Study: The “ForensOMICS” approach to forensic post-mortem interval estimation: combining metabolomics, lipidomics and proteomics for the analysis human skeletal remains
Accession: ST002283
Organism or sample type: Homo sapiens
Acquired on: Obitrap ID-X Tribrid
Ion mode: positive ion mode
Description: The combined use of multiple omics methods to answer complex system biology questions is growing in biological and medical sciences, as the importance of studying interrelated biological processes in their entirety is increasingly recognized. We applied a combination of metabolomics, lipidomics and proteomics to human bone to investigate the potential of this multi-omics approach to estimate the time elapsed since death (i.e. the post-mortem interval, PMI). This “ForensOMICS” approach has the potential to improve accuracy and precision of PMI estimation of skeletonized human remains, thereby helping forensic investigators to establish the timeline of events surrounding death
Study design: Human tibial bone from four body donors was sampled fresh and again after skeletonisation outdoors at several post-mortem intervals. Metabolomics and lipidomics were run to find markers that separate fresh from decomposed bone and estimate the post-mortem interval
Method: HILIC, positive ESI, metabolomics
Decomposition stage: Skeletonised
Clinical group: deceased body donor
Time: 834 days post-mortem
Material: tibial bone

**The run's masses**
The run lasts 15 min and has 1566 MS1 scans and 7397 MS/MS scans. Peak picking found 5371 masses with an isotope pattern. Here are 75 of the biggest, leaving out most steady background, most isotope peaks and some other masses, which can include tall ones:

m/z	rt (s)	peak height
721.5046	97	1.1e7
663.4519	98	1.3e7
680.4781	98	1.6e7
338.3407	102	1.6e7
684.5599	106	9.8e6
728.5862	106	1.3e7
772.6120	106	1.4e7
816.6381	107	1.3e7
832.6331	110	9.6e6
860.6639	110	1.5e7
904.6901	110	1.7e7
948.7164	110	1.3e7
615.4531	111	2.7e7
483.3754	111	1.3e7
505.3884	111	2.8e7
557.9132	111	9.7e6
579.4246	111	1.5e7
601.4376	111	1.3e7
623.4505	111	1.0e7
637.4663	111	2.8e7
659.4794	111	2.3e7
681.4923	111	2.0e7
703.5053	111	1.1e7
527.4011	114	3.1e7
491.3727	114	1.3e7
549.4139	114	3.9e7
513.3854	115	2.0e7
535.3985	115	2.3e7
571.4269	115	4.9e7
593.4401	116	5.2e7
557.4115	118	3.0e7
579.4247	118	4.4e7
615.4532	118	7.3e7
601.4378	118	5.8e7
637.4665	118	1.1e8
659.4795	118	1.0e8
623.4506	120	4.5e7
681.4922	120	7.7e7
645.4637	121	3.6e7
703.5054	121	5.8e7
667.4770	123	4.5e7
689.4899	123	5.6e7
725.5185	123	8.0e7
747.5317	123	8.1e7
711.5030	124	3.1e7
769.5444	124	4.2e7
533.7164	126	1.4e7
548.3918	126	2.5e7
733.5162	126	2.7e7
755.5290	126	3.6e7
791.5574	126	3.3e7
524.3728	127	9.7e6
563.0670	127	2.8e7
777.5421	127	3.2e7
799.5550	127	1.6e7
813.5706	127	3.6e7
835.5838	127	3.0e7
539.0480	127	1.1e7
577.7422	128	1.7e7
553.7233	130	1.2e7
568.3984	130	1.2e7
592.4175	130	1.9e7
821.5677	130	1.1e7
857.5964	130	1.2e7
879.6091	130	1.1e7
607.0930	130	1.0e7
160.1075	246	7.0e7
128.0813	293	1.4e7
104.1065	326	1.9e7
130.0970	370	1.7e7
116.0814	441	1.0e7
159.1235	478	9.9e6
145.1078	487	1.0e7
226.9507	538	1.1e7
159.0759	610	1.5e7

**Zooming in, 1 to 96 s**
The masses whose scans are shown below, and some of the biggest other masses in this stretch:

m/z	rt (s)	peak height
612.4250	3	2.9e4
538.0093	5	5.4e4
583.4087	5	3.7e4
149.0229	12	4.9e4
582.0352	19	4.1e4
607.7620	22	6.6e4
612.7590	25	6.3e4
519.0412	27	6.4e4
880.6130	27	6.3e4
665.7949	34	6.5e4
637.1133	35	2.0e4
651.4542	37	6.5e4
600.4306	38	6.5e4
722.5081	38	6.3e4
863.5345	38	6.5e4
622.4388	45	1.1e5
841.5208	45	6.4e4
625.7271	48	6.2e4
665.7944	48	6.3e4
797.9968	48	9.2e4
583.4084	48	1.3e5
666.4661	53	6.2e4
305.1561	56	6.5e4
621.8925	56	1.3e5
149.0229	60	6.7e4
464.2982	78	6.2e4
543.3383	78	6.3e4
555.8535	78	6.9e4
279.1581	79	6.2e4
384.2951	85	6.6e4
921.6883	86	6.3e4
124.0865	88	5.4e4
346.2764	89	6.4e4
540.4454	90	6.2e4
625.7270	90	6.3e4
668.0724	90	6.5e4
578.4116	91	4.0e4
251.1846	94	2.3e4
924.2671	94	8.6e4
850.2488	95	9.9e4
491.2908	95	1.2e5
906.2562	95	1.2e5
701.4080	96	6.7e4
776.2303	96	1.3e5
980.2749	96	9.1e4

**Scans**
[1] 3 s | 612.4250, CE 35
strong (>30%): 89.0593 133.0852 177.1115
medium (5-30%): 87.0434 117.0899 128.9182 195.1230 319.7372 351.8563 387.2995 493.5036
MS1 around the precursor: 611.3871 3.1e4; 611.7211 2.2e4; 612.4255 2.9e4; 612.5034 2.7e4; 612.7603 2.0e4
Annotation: No formula scored well. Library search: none. The spectrum may be mixed.

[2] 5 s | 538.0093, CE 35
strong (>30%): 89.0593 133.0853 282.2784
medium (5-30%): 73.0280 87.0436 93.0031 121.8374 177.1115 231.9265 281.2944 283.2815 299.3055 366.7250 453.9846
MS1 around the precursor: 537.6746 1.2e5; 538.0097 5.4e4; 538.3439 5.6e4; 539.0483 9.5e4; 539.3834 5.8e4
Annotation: No formula scored well. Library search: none. The spectrum may be mixed.

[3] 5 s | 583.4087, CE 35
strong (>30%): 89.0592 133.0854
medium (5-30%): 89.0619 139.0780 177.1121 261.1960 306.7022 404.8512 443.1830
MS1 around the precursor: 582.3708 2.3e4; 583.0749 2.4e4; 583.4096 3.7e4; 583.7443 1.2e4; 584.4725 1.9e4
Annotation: No formula scored well. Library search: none. The spectrum may be mixed.

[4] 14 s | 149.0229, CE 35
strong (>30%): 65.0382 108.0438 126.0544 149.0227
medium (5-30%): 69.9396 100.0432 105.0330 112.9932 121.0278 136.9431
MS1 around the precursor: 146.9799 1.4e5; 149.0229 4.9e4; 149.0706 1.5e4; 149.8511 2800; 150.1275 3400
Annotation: The ion is C8H5O3+.

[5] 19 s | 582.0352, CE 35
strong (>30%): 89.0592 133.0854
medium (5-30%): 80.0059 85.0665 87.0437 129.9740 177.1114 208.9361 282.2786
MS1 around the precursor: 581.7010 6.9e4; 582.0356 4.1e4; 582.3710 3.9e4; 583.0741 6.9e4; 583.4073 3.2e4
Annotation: No formula scored well. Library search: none. The spectrum may be mixed.

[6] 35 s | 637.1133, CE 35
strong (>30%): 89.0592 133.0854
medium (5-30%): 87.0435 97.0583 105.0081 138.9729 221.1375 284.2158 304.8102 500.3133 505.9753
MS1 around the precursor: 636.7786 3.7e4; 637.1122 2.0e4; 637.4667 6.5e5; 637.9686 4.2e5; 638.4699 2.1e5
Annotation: No formula scored well. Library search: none. The spectrum may be mixed.

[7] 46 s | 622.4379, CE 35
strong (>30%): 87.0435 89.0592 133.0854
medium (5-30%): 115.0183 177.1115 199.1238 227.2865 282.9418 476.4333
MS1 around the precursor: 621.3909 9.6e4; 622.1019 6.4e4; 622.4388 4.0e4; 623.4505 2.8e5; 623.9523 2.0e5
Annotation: No formula scored well. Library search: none. The spectrum may be mixed.

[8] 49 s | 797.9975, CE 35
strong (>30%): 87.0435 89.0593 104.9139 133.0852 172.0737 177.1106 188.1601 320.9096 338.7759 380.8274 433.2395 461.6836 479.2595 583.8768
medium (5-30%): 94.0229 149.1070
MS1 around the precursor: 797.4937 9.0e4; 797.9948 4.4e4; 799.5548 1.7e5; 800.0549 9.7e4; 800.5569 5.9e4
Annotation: No formula scored well. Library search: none. The spectrum may be mixed.

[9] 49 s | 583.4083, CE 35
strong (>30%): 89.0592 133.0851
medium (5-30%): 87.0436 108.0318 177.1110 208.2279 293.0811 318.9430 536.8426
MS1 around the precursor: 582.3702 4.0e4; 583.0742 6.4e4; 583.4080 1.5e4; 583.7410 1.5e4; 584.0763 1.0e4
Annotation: No formula scored well. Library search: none. The spectrum may be mixed.

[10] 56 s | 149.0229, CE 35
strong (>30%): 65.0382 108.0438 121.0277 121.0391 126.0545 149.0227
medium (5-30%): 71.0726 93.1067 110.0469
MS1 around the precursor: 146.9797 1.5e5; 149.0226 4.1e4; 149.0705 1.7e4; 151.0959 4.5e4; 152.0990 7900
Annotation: The ion is C8H5O3+.

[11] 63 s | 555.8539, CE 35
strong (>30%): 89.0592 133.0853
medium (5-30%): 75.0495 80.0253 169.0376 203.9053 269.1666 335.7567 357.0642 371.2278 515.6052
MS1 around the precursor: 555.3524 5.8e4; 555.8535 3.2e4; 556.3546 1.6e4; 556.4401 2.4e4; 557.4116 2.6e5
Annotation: No formula scored well. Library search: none. The spectrum may be mixed.

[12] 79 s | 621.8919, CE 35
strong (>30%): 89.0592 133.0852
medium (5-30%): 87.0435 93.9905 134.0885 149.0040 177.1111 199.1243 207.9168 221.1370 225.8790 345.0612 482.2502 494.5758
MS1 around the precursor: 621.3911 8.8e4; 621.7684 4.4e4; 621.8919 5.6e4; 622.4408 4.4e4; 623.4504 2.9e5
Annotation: No formula scored well. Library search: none. The spectrum may be mixed.

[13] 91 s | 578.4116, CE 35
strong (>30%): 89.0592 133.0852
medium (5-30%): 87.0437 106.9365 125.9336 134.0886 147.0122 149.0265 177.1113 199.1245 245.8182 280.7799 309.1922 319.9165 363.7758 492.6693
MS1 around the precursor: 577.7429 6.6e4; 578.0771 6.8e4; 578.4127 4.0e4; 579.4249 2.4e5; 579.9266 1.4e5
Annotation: No formula scored well. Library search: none. The spectrum may be mixed.

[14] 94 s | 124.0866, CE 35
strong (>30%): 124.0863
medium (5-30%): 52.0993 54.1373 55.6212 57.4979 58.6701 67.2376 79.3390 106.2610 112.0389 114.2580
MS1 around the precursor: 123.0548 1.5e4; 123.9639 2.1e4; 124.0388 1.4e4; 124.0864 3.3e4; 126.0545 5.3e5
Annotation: The ion is C6H10N3+. A better scan would help confirm this. Some main peaks are unassigned, so the spectrum may be mixed. The spectrum may be mixed.

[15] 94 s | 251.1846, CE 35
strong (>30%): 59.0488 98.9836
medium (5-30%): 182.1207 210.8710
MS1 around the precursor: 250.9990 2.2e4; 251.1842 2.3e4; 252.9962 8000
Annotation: Ion formula probably C12H27O5+. A better scan would help confirm this. Some main peaks are unassigned, so the spectrum may be mixed.

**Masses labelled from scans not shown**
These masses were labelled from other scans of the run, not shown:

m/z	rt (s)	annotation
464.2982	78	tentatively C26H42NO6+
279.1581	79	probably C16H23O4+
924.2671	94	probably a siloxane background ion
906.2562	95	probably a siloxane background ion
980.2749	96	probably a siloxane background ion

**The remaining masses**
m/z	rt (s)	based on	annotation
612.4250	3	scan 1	unlabelled
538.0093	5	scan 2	unlabelled
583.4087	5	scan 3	unlabelled
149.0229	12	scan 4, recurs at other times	probably C8H5O3+ (perhaps background, or a peak's tail)
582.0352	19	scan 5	unlabelled
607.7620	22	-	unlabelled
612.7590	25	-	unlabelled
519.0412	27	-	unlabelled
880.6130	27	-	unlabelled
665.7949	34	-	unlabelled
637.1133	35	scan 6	unlabelled
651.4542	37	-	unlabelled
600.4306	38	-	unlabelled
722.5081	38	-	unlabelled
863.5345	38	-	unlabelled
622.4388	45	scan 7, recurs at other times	unlabelled (perhaps background, or a peak's tail)
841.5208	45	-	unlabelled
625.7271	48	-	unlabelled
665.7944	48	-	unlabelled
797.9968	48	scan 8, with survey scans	probably an isotope peak of 797.4949
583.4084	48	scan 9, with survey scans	probably an isotope peak of 583.0739
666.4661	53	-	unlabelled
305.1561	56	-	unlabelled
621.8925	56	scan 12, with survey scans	probably an isotope peak of 621.3909
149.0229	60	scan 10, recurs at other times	probably C8H5O3+ (perhaps background, or a peak's tail)
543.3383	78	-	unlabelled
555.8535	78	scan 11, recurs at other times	unlabelled (perhaps background, or a peak's tail)
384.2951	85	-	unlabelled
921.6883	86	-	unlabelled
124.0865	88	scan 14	probably C6H10N3+ (the spectrum may be mixed)
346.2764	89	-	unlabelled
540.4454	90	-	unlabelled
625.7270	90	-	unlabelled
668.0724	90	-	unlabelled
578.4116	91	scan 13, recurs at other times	unlabelled (perhaps background, or a peak's tail)
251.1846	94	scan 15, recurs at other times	tentatively C12H27O5+ (the spectrum may be mixed) (perhaps background, or a peak's tail)
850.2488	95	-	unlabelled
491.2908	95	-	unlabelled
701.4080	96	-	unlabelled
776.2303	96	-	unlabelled